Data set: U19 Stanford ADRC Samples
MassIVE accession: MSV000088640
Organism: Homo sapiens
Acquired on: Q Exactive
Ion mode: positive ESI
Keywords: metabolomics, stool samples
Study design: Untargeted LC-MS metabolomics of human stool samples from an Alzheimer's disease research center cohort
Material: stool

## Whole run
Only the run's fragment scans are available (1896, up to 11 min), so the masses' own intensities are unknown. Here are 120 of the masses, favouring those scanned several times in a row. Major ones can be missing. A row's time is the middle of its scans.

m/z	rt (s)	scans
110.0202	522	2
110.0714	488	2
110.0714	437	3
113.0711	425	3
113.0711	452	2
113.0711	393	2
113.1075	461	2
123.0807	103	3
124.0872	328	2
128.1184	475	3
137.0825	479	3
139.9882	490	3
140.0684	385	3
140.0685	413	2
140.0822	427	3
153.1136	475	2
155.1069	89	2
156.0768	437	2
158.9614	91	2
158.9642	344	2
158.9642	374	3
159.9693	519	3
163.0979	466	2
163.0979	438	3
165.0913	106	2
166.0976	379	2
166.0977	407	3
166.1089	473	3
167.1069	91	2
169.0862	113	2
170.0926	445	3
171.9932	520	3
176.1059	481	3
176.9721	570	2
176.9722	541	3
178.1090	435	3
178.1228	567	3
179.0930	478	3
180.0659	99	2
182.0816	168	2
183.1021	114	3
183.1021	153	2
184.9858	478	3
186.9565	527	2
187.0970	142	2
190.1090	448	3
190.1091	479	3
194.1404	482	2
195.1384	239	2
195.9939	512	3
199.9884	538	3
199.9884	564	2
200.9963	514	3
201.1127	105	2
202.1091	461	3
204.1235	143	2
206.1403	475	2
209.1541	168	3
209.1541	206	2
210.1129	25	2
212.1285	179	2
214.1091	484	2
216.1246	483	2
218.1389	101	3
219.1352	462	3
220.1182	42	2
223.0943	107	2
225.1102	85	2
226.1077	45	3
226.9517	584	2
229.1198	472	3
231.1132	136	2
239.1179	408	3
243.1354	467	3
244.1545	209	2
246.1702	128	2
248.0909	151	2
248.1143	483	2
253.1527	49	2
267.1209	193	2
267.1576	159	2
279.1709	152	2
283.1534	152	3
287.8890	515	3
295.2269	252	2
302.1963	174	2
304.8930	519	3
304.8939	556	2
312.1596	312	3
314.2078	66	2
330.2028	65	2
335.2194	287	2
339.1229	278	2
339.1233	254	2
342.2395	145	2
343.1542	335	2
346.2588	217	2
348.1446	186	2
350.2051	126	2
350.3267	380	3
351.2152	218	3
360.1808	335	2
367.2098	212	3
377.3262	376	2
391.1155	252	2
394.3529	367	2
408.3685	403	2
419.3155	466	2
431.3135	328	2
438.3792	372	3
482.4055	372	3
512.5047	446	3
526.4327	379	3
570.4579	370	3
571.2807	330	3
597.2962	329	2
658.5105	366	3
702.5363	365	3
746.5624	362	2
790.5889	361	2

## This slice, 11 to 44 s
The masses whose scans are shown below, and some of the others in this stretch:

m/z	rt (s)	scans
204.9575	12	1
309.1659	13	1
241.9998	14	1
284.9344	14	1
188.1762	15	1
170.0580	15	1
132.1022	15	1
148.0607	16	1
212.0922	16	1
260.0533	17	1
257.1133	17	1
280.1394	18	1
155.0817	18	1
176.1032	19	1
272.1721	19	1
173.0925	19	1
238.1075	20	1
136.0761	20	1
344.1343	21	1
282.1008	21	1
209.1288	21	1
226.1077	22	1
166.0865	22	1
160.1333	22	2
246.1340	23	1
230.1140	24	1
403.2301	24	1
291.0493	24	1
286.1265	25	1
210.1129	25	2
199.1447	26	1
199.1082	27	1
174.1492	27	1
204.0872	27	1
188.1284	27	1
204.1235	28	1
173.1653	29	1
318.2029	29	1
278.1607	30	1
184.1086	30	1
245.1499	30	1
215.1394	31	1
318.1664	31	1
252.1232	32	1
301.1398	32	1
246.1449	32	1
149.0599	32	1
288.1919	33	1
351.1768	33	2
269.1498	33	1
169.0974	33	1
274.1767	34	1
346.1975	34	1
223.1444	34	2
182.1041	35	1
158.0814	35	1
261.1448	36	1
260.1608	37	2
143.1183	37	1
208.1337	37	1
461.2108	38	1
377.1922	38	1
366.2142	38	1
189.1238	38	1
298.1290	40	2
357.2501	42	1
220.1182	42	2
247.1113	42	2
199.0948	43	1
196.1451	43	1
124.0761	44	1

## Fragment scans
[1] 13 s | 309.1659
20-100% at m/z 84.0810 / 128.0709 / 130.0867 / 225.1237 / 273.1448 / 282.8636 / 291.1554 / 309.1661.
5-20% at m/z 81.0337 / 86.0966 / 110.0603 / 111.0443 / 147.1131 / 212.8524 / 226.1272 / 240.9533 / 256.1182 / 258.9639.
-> Fragments: 225.1237 C11H17N2O3+, 128.0709 C6H10NO2+, 84.0810 C5H10N+. Tentative: fructosyl-lysine (C12H24N2O7, [M+H]+), NC(CCCCNCC(=O)C(O)C(O)C(O)CO)C(=O)O, or a close isomer.

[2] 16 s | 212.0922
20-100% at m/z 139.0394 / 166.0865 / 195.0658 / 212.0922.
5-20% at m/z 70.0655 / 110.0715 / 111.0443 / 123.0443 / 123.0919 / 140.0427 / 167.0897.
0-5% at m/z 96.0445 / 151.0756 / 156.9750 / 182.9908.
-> Fragment formulas: 195.0658 C10H11O4+, 166.0865 C9H12NO2+, 151.0756 C9H11O2+, 139.0394 C7H7O3+, 123.0443 C7H7O2+, 111.0443 C6H7O2+. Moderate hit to methyldopa, CC(N)(Cc1ccc(O)c(O)c1)C(=O)O; C10H13NO4 as [M+H]+. The formula is firmer than the structure.

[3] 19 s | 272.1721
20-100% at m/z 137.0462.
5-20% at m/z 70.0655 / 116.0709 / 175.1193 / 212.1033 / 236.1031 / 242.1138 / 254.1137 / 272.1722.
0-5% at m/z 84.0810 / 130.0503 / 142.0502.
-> Fragments: 212.1033 C9H14N3O3+, 175.1193 C6H15N4O2+, 137.0462 C5H5N4O+, 130.0503 C5H8NO3+, 116.0709 C5H10NO2+, 70.0655 C4H8N+. Likely formula C11H21N5O3 ([M+H]+, ion C11H22N5O3+). Likely class: Carboxylic acids and derivatives.

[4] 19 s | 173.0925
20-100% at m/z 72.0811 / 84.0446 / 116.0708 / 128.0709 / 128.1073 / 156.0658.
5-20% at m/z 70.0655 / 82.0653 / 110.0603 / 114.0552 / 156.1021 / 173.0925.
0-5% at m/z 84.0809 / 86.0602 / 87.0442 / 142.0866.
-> Fragments: 156.0658 C7H10NO3+, 116.0708 C5H10NO2+. Ion formula C7H13N2O3+; adduct and structure open. Likely class: Carboxylic acids and derivatives.

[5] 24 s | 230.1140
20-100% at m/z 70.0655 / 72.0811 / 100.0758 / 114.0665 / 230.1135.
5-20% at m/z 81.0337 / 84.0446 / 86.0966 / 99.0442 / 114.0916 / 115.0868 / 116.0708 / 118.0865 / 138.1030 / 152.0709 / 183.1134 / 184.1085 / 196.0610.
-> Fragment formulas: 116.0708 C5H10NO2+, 114.0665 C4H8N3O+, 100.0758 C5H10NO+, 86.0966 C5H12N+, 72.0811 C4H10N+, 70.0655 C4H8N+. Likely formula C9H15N3O4 ([M+H]+, ion C9H16N3O4+).

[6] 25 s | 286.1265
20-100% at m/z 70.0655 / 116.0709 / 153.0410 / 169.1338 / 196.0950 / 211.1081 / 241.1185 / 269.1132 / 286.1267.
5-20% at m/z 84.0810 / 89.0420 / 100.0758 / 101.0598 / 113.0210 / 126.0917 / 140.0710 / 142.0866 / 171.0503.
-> Ion formula C11H21NNaO6+; adduct and structure open. Another ion of the same compound would help confirm this.

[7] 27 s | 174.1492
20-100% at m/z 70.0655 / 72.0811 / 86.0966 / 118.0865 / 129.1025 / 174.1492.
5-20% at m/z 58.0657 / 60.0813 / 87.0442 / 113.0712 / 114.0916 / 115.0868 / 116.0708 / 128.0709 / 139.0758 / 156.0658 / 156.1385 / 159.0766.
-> Assigned product ions: 118.0865 C5H12NO2+, 86.0966 C5H12N+, 72.0811 C4H10N+, 70.0655 C4H8N+. Ion formula C9H20NO2+; adduct and structure open.

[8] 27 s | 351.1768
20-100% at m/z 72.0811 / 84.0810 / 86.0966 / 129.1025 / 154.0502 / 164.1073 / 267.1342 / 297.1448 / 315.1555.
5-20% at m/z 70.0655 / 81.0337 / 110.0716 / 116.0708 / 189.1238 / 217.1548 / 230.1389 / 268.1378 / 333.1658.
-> Peaks explained: 297.1448 C14H21N2O5+, 267.1342 C13H19N2O4+, 129.1025 C6H13N2O+, 86.0966 C5H12N+. Likely formula C14H26N2O8 ([M+H]+, ion C14H27N2O8+). Likely class: Carboxylic acids and derivatives.
Chance of each structure for C14H26N2O8 [M+H]+: 0.10 CC(C)CC(NCC(=O)C(O)C(O)C(O)CO)C(=O)NCC(=O)O (in silico) | 0.03 CC(C)CC(NC(C=O)C(O)C(O)C(O)CO)C(=O)NCC(=O)O (in silico) | 0.87 something else

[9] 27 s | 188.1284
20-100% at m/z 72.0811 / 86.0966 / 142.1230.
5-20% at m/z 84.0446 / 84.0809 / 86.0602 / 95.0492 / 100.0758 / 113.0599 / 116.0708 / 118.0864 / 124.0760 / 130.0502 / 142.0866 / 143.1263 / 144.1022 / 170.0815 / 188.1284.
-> Peaks explained: 142.1230 C8H16NO+, 86.0966 C5H12N+. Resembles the [M+H]+ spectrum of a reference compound (CCC=CC(=O)NC(C(=O)O)C(C)C, m/z 200.1281); the precursor differs by -C. Ion C9H18NO3+, neutral C9H17NO3. Treat the relationship as a lead only.

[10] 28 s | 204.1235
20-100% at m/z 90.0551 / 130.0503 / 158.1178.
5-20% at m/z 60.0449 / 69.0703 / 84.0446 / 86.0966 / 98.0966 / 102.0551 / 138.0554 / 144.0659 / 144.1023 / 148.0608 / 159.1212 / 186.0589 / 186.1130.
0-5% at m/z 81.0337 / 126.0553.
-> Assigned ions: 158.1178 C8H16NO2+, 148.0608 C5H10NO4+, 130.0503 C5H8NO3+, 90.0551 C3H8NO2+, 86.0966 C5H12N+, 84.0446 C4H6NO+. Ion formula C9H18NO4+; adduct and structure open. Likely class: Carboxylic acids and derivatives.

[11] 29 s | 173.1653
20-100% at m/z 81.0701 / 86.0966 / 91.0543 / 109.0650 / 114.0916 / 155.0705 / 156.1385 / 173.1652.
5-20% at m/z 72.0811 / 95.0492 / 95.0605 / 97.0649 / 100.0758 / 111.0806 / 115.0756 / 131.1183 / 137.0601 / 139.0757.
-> Fragments: 156.1385 C9H18NO+, 131.1183 C6H15N2O+, 114.0916 C6H12NO+, 91.0543 C7H7+, 86.0966 C5H12N+, 81.0701 C6H9+. Likely formula C9H20N2O ([M+H]+, ion C9H21N2O+).

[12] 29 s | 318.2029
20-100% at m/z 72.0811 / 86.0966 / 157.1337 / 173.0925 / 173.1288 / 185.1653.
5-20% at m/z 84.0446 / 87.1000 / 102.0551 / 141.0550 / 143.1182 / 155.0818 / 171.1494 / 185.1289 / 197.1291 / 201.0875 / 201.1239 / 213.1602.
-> Peaks explained: 157.1337 C8H17N2O+, 86.0966 C5H12N+, 72.0811 C4H10N+. Likely formula C14H27N3O5 ([M+H]+, ion C14H28N3O5+). Likely class: Polypeptides.

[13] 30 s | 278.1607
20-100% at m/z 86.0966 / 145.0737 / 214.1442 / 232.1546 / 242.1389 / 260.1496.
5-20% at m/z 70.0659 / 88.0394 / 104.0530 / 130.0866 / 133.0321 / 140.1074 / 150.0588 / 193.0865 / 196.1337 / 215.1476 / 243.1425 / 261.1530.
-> Assigned ions: 260.1496 C12H22NO5+, 242.1389 C12H20NO4+, 232.1546 C11H22NO4+, 214.1442 C11H20NO3+, 86.0966 C5H12N+, 70.0659 C4H8N+. Likely formula C12H23NO6 ([M+H]+, ion C12H24NO6+).

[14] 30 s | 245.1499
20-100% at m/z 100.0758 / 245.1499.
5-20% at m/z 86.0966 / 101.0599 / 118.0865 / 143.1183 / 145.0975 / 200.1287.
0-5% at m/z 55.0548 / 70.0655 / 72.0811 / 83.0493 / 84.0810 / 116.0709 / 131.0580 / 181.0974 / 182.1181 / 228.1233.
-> Assigned ions: 200.1287 C10H18NO3+, 143.1183 C7H15N2O+, 118.0865 C5H12NO2+, 101.0599 C5H9O2+, 100.0758 C5H10NO+, 86.0966 C5H12N+. Ion formula C11H21N2O4+; adduct and structure open.

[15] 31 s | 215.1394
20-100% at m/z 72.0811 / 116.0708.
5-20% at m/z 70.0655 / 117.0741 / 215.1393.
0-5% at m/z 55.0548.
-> Peaks explained: 116.0708 C5H10NO2+, 72.0811 C4H10N+, 70.0655 C4H8N+, 55.0548 C4H7+. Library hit: Valylproline; C10H18N2O3; [M+H]+; CC(C)C(N)C(=O)N1CCCC1C(=O)O.

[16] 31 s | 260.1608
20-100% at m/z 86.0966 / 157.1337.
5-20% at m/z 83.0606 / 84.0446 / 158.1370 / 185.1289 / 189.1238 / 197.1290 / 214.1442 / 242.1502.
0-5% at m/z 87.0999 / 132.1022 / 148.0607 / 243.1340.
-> Assigned ions: 157.1337 C8H17N2O+, 86.0966 C5H12N+. Likely formula C11H21N3O4 ([M+H]+, ion C11H22N3O4+).

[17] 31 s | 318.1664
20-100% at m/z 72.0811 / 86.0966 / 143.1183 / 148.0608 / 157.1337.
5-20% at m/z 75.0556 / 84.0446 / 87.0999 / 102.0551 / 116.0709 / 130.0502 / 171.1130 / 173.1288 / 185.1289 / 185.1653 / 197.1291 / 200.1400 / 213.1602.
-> Fragment formulas: 157.1337 C8H17N2O+, 148.0608 C5H10NO4+, 143.1183 C7H15N2O+, 86.0966 C5H12N+. Likely formula C13H23N3O6 ([M+H]+, ion C13H24N3O6+).

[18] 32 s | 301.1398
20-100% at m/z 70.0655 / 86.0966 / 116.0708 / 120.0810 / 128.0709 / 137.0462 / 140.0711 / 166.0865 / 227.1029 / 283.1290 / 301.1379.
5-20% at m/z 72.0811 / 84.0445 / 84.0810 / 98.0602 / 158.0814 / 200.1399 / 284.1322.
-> Peaks explained: 283.1290 C13H19N2O5+, 140.0711 C7H10NO2+, 128.0709 C6H10NO2+, 116.0708 C5H10NO2+, 86.0966 C5H12N+, 70.0655 C4H8N+. Likely formula C13H20N2O6 ([M+H]+, ion C13H21N2O6+).

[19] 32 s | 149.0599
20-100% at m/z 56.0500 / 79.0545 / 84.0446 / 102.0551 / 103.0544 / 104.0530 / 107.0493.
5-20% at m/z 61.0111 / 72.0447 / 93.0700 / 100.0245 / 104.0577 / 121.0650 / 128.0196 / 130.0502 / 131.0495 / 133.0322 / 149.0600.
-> Assigned ions: 131.0495 C9H7O+, 121.0650 C8H9O+, 107.0493 C7H7O+, 103.0544 C8H7+, 93.0700 C7H9+, 79.0545 C6H7+. Likely formula C9H8O2 ([M+H]+, ion C9H9O2+).

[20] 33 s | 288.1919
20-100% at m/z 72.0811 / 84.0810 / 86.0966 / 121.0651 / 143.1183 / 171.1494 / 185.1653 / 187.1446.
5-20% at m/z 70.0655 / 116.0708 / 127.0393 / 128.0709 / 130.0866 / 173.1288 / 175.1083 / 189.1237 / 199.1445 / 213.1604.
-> Fragments: 185.1653 C10H21N2O+, 143.1183 C7H15N2O+, 86.0966 C5H12N+, 72.0811 C4H10N+. Likely formula C13H25N3O4 ([M+H]+, ion C13H26N3O4+).

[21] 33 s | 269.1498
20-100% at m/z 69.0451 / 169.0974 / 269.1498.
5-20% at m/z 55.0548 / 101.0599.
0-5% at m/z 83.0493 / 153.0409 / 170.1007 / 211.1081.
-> Fragment formulas: 169.0974 C8H13N2O2+, 69.0451 C3H5N2+. Tentative composition C13H21N2O4+.
Chance of each structure for C13H21N2O4 [M]+: 0.17 O=C(O)CCCCn1cc[n+](CCCCC(=O)O)c1 (in silico) | 0.83 something else

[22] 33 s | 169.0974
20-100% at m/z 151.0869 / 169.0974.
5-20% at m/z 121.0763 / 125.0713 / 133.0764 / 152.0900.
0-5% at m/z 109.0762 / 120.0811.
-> Assigned product ions: 151.0869 C8H11N2O+, 121.0763 C7H9N2+. Ion formula C8H13N2O2+; adduct and structure open.

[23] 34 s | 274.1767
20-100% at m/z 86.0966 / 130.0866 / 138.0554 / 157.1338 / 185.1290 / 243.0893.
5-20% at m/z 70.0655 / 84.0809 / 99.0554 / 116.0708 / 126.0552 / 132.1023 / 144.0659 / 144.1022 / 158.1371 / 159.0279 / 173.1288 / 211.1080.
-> Fragments: 157.1338 C8H17N2O+, 86.0966 C5H12N+. Likely formula C12H23N3O4 ([M+H]+, ion C12H24N3O4+).

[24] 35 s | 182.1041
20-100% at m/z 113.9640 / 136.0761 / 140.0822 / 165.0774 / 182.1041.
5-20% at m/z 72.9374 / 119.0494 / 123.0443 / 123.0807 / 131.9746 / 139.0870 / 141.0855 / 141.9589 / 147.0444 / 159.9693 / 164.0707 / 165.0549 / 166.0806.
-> Precursor loses NH3 to 165.0774. Fragments: 165.0774 C7H9N4O+, 140.0822 C6H10N3O+. Likely formula C7H11N5O ([M+H]+, ion C7H12N5O+).
Chance of each structure for C7H11N5O [M+H]+: 0.38 6-Methyltetrahydropterin, CC1CNc2[nH]c(N)nc(=O)c2N1 | 0.06 Cc1cnc(N=C(N)N)c(=O)n1C (in silico) | 0.56 something else

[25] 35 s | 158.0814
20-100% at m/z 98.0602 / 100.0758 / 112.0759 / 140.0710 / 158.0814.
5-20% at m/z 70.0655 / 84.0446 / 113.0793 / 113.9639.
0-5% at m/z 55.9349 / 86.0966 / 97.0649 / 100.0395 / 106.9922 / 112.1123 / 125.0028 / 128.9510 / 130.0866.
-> Fragment formulas: 140.0710 C7H10NO2+, 112.0759 C6H10NO+, 100.0758 C5H10NO+, 98.0602 C5H8NO+, 84.0446 C4H6NO+, 70.0655 C4H8N+. Likely formula C7H11NO3 ([M+H]+, ion C7H12NO3+).
Chance of each structure for C7H11NO3 [M+H]+: 0.16 1-ethyl-5-oxopyrrolidine-2-carboxylic acid, CCN1C(=O)CCC1C(=O)O | 0.03 N-acetylproline, CC(=O)N1CCCC1C(=O)O | 0.81 something else

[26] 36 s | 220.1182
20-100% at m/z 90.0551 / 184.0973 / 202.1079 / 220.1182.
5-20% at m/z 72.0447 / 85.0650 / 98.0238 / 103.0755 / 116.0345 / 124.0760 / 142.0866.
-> Fragments: 202.1079 C9H16NO4+, 184.0973 C9H14NO3+, 116.0345 C4H6NO3+, 90.0551 C3H8NO2+. C9H17NO5, seen as [M+H]+. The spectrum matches pantothenic acid, CC(C)(CO)C(O)C(=O)NCCC(=O)O (MSI level 2).

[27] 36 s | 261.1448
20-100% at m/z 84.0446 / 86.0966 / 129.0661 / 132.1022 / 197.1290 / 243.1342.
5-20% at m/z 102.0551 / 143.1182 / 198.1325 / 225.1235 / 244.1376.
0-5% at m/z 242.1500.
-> Peaks explained: 243.1342 C11H19N2O4+, 197.1290 C10H17N2O2+, 86.0966 C5H12N+, 84.0446 C4H6NO+. Likely formula C11H20N2O5 ([M+H]+, ion C11H21N2O5+). Likely class: Carboxylic acids and derivatives.
Chance of each structure for C11H20N2O5 [M+H]+: 0.43 glutamylisoleucine, CCC(C)C(NC(=O)C(N)CCC(=O)O)C(=O)O | 0.03 Glu-Leu, CC(C)CC(NC(=O)C(N)CCC(=O)O)C(=O)O | 0.03 gamma-Glu-Ile, CCC(C)C(NC(=O)CCC(N)C(=O)O)C(=O)O | 0.51 something else

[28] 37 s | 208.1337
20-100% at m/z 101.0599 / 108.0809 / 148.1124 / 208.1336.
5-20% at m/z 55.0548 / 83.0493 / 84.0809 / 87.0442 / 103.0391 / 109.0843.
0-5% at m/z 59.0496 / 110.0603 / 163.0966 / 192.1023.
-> Fragments: 148.1124 C10H14N+, 108.0809 C7H10N+, 101.0599 C5H9O2+, 87.0442 C4H7O2+, 84.0809 C5H10N+, 55.0548 C4H7+. Ion formula C12H18NO2+; adduct and structure open.

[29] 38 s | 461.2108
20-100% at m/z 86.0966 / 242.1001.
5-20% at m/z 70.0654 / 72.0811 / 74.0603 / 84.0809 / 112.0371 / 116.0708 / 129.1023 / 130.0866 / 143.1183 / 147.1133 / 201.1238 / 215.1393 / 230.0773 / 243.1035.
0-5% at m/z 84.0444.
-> Comes out with scan 26, and together they fit one molecule, C9H17NO5, as [M+H]+ there and [2M+Na]+ here. The ion is then C18H34N2NaO10+.

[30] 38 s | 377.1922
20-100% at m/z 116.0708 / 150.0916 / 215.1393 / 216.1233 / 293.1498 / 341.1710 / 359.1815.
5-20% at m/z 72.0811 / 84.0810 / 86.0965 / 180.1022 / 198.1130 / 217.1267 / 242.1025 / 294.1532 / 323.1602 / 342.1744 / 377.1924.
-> Assigned ions: 341.1710 C16H25N2O6+, 293.1498 C15H21N2O4+. Likely formula C16H28N2O8 ([M+H]+, ion C16H29N2O8+).
Chance of each structure for C16H28N2O8 [M+H]+: 0.09 CC(C)C(NCC(=O)C(O)C(O)C(O)CO)C(=O)N1CCCC1C(=O)O (in silico) | 0.05 CC(C)C(NCC1(O)OC(CO)C(O)C1O)C(=O)N1CCCC1C(=O)O (in silico) | 0.86 something else

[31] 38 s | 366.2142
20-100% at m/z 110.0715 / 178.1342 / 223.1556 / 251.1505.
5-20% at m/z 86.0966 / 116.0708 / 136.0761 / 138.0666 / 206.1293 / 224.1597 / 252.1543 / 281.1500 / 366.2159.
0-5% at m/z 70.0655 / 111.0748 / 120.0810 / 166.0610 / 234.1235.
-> Assigned product ions: 251.1505 C12H19N4O2+, 223.1556 C11H19N4O+, 178.1342 C10H16N3+, 110.0715 C5H8N3+. Likely formula C17H27N5O4 ([M+H]+, ion C17H28N5O4+).
Chance of each structure for C17H27N5O4 [M+H]+: 0.44 CC(C)CC(NC(=O)C(N)Cc1cnc[nH]1)C(=O)N1CCCC1C(=O)O | 0.16 CCC(C)C(NC(=O)C(N)Cc1cnc[nH]1)C(=O)N1CCCC1C(=O)O | 0.40 something else

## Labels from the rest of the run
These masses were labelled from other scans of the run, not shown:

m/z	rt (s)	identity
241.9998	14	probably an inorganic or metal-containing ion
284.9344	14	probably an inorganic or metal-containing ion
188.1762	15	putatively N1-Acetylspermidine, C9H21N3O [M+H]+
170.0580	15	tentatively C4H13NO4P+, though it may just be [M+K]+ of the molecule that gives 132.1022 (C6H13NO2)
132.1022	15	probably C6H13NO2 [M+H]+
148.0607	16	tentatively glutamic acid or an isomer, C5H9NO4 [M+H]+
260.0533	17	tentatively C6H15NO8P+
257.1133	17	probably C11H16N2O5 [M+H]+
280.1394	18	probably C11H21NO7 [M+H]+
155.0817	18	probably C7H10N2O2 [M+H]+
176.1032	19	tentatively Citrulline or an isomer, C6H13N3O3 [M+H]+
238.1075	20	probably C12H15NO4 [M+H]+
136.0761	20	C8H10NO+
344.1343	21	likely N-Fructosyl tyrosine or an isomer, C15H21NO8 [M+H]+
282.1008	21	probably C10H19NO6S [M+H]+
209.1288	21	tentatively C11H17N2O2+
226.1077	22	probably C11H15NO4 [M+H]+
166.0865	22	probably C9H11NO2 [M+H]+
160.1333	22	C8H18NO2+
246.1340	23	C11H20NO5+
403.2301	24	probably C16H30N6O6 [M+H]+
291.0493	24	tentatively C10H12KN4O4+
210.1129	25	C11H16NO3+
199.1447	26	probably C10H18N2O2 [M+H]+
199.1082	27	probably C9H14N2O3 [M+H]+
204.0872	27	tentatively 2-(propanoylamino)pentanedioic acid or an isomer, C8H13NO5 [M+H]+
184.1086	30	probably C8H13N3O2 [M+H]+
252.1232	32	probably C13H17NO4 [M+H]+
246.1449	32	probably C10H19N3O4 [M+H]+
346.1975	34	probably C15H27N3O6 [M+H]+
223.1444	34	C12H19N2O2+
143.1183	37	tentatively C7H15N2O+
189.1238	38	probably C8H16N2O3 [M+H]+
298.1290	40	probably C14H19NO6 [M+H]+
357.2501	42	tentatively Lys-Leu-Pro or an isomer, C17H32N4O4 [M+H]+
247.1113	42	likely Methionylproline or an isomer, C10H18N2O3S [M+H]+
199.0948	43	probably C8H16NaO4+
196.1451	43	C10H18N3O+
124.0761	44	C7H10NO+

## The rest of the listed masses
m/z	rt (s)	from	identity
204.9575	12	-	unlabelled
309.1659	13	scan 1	tentatively fructosyl-lysine or an isomer, C12H24N2O7 [M+H]+
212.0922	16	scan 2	tentatively methyldopa or an isomer, C10H13NO4 [M+H]+
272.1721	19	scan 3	probably C11H21N5O3 [M+H]+
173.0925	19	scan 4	C7H13N2O3+
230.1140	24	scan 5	probably C9H15N3O4 [M+H]+
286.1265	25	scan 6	probably C11H21NNaO6+
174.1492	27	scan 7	C9H20NO2+
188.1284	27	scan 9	probably C9H17NO3 [M+H]+
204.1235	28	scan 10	C9H18NO4+
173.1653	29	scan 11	probably C9H20N2O [M+H]+
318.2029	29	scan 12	probably C14H27N3O5 [M+H]+
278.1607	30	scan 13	probably C12H23NO6 [M+H]+
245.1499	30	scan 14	C11H21N2O4+
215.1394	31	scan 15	putatively Valylproline, C10H18N2O3 [M+H]+
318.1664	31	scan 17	probably C13H23N3O6 [M+H]+
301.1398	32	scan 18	probably C13H20N2O6 [M+H]+
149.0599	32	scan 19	probably C9H8O2 [M+H]+
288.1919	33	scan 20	probably C13H25N3O4 [M+H]+
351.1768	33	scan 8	probably C14H26N2O8 [M+H]+
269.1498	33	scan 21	tentatively C13H21N2O4+
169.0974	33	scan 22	C8H13N2O2+
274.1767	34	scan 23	probably C12H23N3O4 [M+H]+
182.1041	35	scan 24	probably C7H11N5O [M+H]+
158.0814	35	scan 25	probably C7H11NO3 [M+H]+
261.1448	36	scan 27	probably C11H20N2O5 [M+H]+
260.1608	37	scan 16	probably C11H21N3O4 [M+H]+
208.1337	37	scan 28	C12H18NO2+
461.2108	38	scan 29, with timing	probably [2M+Na]+ of the molecule that gives 220.1182 (putatively pantothenic acid)
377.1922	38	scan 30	probably C16H28N2O8 [M+H]+
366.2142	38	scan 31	probably C17H27N5O4 [M+H]+
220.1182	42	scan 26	putatively pantothenic acid, C9H17NO5 [M+H]+

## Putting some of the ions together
- At 42 s, 2 masses probably come from one molecule, putatively pantothenic acid (C9H17NO5): 220.1182 [M+H]+ and 461.2108 [2M+Na]+.